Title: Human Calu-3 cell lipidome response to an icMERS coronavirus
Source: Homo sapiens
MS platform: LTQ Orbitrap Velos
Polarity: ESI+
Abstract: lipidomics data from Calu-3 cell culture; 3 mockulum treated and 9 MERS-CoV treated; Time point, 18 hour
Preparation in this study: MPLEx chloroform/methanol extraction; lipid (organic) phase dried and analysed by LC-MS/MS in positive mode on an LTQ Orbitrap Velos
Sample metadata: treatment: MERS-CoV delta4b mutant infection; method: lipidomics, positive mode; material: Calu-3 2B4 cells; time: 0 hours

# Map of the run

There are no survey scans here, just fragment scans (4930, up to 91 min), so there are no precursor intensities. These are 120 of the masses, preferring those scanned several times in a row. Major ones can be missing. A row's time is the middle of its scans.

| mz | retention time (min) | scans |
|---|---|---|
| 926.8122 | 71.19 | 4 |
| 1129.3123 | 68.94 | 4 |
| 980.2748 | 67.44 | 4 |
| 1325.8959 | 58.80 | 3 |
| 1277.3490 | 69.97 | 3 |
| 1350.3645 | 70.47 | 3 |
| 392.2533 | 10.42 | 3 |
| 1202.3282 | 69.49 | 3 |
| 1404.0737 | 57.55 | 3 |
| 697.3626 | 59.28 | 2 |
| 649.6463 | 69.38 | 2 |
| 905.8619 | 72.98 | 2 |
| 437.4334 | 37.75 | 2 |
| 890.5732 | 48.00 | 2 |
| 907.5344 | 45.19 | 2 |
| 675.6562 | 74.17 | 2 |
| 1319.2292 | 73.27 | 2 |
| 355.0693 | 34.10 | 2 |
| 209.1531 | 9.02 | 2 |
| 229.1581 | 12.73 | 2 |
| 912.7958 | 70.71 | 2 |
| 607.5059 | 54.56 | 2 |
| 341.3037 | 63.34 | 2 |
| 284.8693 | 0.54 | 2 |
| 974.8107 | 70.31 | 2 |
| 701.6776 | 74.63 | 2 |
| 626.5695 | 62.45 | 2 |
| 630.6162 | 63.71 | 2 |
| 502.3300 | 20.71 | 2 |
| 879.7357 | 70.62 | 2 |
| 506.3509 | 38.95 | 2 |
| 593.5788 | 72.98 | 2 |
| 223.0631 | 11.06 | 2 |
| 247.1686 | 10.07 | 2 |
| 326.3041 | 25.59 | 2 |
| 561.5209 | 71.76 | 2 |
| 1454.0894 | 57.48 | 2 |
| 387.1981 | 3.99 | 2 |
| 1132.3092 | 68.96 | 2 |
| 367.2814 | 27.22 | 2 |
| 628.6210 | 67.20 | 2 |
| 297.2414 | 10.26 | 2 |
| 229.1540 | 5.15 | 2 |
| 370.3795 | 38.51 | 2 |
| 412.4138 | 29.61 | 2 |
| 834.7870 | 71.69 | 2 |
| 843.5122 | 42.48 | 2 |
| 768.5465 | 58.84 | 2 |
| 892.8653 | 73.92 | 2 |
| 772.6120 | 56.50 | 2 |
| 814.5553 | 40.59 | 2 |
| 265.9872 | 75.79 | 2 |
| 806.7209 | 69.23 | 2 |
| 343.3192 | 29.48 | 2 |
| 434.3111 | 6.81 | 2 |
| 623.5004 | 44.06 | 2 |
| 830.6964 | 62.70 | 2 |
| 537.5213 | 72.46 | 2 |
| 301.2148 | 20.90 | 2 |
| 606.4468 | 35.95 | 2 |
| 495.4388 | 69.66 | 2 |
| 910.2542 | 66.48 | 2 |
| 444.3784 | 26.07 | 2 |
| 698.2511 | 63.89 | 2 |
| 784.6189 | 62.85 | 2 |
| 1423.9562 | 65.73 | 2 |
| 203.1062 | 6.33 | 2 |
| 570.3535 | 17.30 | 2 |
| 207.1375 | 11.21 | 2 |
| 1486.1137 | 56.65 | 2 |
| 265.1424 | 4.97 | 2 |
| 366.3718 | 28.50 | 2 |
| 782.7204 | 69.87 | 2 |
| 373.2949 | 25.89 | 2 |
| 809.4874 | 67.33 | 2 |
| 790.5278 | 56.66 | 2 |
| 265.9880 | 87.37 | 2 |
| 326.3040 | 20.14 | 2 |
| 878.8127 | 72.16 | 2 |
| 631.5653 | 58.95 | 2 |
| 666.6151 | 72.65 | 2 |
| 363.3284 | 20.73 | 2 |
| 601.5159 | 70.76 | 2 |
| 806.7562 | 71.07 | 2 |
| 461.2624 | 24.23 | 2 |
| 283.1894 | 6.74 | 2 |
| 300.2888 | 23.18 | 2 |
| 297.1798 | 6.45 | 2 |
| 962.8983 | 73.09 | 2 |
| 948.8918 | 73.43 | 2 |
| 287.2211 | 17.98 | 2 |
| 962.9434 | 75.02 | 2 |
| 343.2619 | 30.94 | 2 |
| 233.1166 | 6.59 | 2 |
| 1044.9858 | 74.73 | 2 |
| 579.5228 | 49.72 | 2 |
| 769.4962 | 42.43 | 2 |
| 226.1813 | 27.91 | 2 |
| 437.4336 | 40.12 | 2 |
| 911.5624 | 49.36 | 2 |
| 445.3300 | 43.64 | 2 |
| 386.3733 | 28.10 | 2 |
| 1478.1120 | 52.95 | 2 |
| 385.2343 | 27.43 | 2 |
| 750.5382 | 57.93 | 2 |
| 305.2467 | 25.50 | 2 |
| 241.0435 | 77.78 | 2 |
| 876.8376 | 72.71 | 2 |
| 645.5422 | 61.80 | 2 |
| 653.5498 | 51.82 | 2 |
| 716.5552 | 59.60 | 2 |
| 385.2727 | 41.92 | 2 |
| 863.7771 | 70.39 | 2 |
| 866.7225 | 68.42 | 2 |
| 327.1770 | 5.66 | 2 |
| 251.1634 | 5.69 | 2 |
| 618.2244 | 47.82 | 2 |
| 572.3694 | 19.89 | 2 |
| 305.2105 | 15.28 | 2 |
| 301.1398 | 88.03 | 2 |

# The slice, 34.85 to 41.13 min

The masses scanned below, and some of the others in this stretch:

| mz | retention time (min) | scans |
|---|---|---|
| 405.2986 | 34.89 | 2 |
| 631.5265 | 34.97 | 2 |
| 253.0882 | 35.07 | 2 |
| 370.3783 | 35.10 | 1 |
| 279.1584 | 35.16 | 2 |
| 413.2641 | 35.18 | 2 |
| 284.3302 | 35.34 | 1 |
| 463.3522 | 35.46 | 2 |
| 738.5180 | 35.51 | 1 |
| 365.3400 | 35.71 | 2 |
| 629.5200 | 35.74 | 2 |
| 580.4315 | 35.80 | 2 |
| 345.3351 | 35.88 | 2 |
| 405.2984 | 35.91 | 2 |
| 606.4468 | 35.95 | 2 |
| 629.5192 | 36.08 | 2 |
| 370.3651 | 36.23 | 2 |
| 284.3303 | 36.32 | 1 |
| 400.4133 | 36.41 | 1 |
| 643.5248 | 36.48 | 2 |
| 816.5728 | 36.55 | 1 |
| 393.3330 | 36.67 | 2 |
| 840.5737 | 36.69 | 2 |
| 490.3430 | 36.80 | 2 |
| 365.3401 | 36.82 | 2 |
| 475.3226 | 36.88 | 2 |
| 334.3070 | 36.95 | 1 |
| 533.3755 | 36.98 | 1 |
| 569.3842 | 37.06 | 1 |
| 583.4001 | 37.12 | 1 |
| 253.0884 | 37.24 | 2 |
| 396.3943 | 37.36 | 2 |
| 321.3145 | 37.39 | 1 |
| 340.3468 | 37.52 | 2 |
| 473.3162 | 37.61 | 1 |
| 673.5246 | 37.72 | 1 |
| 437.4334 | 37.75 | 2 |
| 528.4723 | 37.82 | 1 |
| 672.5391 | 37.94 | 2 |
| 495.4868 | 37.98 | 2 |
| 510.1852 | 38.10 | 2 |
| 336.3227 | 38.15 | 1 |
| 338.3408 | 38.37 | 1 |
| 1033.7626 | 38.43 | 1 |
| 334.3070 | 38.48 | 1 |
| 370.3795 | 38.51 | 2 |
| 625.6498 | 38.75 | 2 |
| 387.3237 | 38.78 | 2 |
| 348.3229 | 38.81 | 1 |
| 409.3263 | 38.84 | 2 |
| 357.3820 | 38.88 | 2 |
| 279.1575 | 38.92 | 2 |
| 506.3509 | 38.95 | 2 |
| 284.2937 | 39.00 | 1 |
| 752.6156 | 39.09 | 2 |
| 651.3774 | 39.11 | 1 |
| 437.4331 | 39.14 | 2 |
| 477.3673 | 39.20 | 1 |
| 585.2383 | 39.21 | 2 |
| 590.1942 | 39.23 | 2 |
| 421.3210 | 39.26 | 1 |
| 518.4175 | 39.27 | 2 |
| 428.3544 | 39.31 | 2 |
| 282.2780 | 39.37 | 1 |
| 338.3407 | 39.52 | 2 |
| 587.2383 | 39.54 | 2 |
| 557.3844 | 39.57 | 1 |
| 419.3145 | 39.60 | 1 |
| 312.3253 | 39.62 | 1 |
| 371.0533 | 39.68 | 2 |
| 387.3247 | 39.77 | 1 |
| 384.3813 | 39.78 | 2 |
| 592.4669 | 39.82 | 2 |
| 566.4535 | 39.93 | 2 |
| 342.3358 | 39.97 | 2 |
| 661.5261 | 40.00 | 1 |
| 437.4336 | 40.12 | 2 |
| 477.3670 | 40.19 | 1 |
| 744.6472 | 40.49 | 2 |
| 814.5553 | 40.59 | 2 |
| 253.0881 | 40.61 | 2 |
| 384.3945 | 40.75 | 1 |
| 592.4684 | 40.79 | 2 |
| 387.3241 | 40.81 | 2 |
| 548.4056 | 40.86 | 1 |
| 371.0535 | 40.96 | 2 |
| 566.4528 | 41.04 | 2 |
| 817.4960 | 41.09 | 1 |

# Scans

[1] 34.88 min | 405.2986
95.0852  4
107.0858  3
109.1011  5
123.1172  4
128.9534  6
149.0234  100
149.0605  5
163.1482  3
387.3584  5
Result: Best ion formula, uncertain: C25H41O4+. Confidence 0.69. Class: Benzene and substituted derivatives.
Assigned peaks: m/z 95.0852 C7H11+ | m/z 109.1011 C8H13+ | m/z 123.1172 C9H15+ | m/z 149.0234 C8H5O3+ | m/z 149.0605 C9H9O2+

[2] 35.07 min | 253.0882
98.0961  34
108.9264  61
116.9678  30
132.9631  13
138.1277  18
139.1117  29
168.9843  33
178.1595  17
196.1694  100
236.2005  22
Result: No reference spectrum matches. No confident formula. Fragments with one fitting formula: 139.1117 C9H15O+.

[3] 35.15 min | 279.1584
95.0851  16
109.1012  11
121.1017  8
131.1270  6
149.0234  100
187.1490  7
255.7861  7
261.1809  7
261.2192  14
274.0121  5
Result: Ion C16H23O4+, likely [M+H]+ of C16H22O4; structure open. Confidence 0.95. Class: Benzene and substituted derivatives.
Assigned peaks: m/z 95.0851 C7H11+ | m/z 109.1012 C8H13+ | m/z 121.1017 C9H13+ | m/z 149.0234 C8H5O3+ | m/z 187.1490 C14H19+ loss of C2H4O4

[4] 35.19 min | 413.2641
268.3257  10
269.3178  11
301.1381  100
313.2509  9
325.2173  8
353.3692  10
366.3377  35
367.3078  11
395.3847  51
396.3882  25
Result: Best ion formula, uncertain: C24H38NaO4+.

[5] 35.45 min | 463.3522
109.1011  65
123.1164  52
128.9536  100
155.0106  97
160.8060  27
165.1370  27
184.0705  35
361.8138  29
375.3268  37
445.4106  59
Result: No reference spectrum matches. No confident formula. Fragments with one fitting formula: 123.1164 C9H15+, 109.1011 C8H13+.

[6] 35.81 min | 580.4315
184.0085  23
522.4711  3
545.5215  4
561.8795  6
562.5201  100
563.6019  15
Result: Best ion formula, uncertain: C30H63NO7P+. Much of the strong signal is not assigned to this ion.

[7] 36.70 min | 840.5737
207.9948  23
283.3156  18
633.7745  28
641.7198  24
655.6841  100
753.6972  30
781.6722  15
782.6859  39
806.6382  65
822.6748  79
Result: Best ion formula, uncertain: C46H83NO10P+. This scan alone may not settle the call. Much of the strong signal is not assigned to this ion.

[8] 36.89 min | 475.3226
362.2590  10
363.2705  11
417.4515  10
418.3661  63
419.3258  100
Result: Best ion formula, uncertain: C29H46O3P+. The selected precursor is its M+2 isotope peak.

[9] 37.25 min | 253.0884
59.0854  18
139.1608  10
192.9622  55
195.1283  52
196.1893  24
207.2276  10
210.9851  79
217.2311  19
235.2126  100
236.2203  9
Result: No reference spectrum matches. No confident formula. Fragments with one fitting formula: 59.0854 C4H11+.

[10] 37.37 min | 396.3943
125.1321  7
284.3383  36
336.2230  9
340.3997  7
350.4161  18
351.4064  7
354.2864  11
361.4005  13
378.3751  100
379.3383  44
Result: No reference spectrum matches. No confident formula. Fragments with one fitting formula: 125.1321 C9H17+.

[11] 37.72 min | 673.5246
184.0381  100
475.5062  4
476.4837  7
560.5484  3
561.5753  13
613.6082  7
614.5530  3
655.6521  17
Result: The ion is C37H74N2O6P+. This scan alone may not settle the call.

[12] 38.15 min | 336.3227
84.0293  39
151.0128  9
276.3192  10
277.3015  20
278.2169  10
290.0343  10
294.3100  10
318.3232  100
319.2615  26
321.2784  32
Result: Best ion formula, uncertain: C20H43NNaO+. Another ion of the same compound would help confirm this. Much of the strong signal is not assigned to this ion.

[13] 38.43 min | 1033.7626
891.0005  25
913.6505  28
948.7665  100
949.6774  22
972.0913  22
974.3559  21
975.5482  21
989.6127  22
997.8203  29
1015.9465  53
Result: Best ion formula, uncertain: C59H105N2O12+. Another ion of the same compound would help confirm this. Much of the strong signal is not assigned to this ion.

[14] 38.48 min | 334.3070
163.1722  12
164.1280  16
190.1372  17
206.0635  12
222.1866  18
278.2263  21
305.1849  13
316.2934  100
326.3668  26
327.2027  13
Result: Best ion formula, uncertain: C20H41NNaO+. Another ion of the same compound would help confirm this. Much of the strong signal is not assigned to this ion.

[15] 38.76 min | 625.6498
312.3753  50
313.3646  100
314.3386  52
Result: Best ion formula, uncertain: C40H83N2O2+. The selected precursor is its M+2 isotope peak.

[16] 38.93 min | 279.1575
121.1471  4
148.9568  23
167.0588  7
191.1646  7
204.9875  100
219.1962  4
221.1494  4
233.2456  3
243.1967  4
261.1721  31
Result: Best ion formula, uncertain: C16H23O4+. This scan alone may not settle the call. Much of the strong signal is not assigned to this ion.

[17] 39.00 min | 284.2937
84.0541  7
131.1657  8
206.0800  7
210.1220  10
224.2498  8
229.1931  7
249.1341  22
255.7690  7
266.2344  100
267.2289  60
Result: Best ion formula, uncertain: C18H38NO+. Much of the strong signal is not assigned to this ion.

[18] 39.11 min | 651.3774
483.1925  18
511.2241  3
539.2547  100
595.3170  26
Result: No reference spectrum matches. Formula candidates: C28H59O16+ 0.54; C39H56O6P+ 0.37. Top candidate: [M+H]+ of C28H58O16. Assuming C28H59O16+: fragments: 595.3170 C24H51O16+, 539.2547 C20H43O16+, 483.1925 C16H35O16+. Precursor loses C4H8 to 595.3170.

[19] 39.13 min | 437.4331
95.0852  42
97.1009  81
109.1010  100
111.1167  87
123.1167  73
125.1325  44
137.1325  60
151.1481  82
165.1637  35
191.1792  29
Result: Ion C29H57O2+, likely [M+H]+ of C29H56O2; structure open. Confidence 0.85.
Assigned peaks: m/z 95.0852 C7H11+ | m/z 97.1009 C7H13+ | m/z 109.1010 C8H13+ | m/z 111.1167 C8H15+ | m/z 123.1167 C9H15+ | m/z 125.1325 C9H17+ | m/z 137.1325 C10H17+ | m/z 151.1481 C11H19+ | m/z 165.1637 C12H21+ | m/z 191.1792 C14H23+

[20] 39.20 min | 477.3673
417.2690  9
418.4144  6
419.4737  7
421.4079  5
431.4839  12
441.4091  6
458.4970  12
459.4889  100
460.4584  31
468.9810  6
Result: The ion is C28H49N2O4+. This scan alone may not settle the call. Much of the strong signal is not assigned to this ion.

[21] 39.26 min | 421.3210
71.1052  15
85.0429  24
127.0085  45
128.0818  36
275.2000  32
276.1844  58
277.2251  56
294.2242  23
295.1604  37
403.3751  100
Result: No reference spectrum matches. No confident formula. Fragments with one fitting formula: 128.0818 C5H10N3O+.

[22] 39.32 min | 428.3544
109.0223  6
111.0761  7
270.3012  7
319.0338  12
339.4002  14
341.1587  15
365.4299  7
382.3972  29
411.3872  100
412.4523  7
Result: The ion is C25H50NO2S+. This scan alone may not settle the call. Much of the strong signal is not assigned to this ion.

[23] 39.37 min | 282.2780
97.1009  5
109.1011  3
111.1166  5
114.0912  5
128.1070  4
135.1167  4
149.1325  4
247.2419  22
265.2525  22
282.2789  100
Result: A weak lead: FA 18:1 amide, C18H35NO, [M+H]+. Confidence 0.61.
Assigned peaks: m/z 97.1009 C7H13+ | m/z 109.1011 C8H13+ | m/z 111.1166 C8H15+ | m/z 114.0912 C6H12NO+ | m/z 128.1070 C7H14NO+ | m/z 135.1167 C10H15+ | m/z 149.1325 C11H17+ | m/z 247.2419 C18H31+ loss of H2O + NH3 | m/z 265.2525 C18H33O+ loss of NH3 | m/z 282.2789 precursor

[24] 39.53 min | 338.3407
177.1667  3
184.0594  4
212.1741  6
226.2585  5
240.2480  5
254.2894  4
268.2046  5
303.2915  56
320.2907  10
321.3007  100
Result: The ion is C22H44NO+. This scan alone may not settle the call.

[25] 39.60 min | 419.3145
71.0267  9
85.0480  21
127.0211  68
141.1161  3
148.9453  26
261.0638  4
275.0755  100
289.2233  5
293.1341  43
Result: Best ion formula, uncertain: C26H43O4+. This scan alone may not settle the call. Much of the strong signal is not assigned to this ion.

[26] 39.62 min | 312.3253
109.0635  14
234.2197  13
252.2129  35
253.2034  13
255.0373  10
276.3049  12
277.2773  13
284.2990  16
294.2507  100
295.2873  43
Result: Best ion formula, uncertain: C20H42NO+.

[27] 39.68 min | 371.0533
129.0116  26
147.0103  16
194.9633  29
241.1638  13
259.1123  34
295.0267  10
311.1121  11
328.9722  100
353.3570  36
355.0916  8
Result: Reads as metal adduct ion. This scan alone may not settle the call. Confidence 0.76.

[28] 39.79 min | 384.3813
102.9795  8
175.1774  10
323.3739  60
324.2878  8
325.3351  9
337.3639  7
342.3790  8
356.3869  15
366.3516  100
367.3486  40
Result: Best ion formula, uncertain: C24H50NO2+. This scan alone may not settle the call.

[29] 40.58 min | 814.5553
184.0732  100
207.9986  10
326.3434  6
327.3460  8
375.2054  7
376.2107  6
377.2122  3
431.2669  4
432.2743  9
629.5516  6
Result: Best ion formula, uncertain: C44H81NO10P+. Confidence 0.66. Class: Glycerophospholipids.
Assigned peaks: m/z 184.0732 C5H15NO4P+ | m/z 432.2743 C25H38NO5+ | m/z 629.5516 C41H73O4+

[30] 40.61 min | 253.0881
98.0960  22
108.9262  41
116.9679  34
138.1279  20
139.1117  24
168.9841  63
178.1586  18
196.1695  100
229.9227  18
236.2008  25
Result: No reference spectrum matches. No confident formula. Fragments with one fitting formula: 139.1117 C9H15O+.

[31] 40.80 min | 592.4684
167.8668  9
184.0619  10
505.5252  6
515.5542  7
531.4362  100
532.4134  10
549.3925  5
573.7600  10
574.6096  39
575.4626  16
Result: The ion is C32H67NO6P+. This scan alone may not settle the call.

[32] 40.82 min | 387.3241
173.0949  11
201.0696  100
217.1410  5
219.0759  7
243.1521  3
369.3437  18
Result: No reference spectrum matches. Formula candidates: C26H43O2+ 0.25.

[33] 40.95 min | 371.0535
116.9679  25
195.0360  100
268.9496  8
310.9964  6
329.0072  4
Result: Reads as metal adduct ion. Confidence 0.78.

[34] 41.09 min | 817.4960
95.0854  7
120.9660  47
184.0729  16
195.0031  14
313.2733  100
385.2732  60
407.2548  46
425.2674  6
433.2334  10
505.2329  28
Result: Best ion formula, uncertain: C44H75NaO10P+.
Assigned peaks: m/z 95.0854 C7H11+ | m/z 195.0031 C3H9NaO6P+ | m/z 313.2733 C19H37O3+ | m/z 385.2732 C25H37O3+

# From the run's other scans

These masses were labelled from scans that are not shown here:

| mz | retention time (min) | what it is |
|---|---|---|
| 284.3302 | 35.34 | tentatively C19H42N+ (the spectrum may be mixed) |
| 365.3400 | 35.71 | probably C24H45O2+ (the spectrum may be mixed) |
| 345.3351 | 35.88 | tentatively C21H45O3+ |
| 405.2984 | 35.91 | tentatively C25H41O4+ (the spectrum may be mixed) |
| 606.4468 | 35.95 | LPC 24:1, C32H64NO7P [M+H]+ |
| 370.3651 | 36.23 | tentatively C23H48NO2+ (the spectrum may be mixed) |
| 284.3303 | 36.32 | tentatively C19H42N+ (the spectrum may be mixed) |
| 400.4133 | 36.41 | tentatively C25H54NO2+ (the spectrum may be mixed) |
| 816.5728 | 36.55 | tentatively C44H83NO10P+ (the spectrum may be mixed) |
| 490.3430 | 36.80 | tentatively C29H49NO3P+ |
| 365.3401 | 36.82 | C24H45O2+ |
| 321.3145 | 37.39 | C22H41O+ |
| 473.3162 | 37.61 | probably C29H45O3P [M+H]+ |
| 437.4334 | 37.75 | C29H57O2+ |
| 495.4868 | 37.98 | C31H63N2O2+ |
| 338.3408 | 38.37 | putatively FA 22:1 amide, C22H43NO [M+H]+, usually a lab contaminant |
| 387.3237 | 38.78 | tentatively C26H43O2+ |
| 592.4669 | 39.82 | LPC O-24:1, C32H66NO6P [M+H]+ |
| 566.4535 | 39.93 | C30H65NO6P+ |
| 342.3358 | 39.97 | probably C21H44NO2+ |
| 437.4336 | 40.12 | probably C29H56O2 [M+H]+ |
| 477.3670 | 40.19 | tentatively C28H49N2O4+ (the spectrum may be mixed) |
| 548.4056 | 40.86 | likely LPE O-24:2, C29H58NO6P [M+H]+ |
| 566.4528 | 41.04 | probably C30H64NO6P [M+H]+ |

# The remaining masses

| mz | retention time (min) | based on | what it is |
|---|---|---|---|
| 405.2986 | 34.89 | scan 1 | tentatively C25H41O4+ |
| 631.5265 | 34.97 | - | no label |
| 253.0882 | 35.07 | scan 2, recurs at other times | no label (perhaps background, or a peak's tail) |
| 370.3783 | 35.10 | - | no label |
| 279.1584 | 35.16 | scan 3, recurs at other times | probably C16H22O4 [M+H]+ (perhaps background, or a peak's tail) |
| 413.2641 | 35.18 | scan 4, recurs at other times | tentatively C24H38NaO4+ (perhaps background, or a peak's tail) |
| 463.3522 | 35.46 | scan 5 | no label |
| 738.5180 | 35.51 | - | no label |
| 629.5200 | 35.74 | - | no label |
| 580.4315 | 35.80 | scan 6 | tentatively C30H63NO7P+ (the spectrum may be mixed) |
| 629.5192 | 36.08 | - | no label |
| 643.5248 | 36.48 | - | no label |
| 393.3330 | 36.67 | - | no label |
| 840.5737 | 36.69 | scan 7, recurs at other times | tentatively C46H83NO10P+ (the spectrum may be mixed) (perhaps background, or a peak's tail) |
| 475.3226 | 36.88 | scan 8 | perhaps an isotope peak of C29H46O3P+ |
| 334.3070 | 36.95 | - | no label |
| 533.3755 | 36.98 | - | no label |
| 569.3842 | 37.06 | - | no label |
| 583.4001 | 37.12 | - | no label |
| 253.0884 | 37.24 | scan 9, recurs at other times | no label (perhaps background, or a peak's tail) |
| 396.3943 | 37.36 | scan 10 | no label |
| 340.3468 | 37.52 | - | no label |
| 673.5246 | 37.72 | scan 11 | probably C37H74N2O6P+ |
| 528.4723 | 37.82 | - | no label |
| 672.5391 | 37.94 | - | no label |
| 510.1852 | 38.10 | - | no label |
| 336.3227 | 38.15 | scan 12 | tentatively C20H43NNaO+ (the spectrum may be mixed) |
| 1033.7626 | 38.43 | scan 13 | tentatively C59H105N2O12+ (the spectrum may be mixed) |
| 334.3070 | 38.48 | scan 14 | tentatively C20H41NNaO+ (the spectrum may be mixed) |
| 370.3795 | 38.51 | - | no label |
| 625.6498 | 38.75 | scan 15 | perhaps an isotope peak of C40H83N2O2+ |
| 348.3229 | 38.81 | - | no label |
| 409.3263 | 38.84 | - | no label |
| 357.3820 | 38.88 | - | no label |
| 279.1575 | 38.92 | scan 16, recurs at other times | tentatively C16H23O4+ (the spectrum may be mixed) (perhaps background, or a peak's tail) |
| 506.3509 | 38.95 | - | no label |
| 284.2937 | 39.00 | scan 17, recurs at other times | tentatively C18H38NO+ (the spectrum may be mixed) (perhaps background, or a peak's tail) |
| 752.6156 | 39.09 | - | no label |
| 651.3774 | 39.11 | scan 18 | no label |
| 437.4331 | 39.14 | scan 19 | probably C29H56O2 [M+H]+ |
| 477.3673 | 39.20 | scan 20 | probably C28H49N2O4+ (the spectrum may be mixed) |
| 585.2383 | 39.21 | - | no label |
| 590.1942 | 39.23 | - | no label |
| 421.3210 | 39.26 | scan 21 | no label |
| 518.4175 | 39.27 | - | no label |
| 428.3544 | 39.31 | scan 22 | probably C25H50NO2S+ (the spectrum may be mixed) |
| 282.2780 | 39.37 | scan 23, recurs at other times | tentatively FA 18:1 amide, C18H35NO [M+H]+, usually a lab contaminant (perhaps background, or a peak's tail) |
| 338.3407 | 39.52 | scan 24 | probably C22H44NO+ |
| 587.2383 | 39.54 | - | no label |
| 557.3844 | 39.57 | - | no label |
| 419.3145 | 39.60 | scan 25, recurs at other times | tentatively C26H43O4+ (the spectrum may be mixed) (perhaps background, or a peak's tail) |
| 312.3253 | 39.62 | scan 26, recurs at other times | tentatively C20H42NO+ (perhaps background, or a peak's tail) |
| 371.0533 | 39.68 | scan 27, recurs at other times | probably a metal adduct ion (perhaps background, or a peak's tail) |
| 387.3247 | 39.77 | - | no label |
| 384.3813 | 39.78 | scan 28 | tentatively C24H50NO2+ |
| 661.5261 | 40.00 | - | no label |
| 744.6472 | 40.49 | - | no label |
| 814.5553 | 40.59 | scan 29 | tentatively C44H81NO10P+ |
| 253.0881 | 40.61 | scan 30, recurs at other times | no label (perhaps background, or a peak's tail) |
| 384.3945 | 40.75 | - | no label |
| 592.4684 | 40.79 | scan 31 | probably C32H67NO6P+ |
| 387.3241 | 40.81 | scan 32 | no label |
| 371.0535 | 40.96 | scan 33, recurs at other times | probably a metal adduct ion (perhaps background, or a peak's tail) |
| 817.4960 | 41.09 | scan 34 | tentatively C44H75NaO10P+ |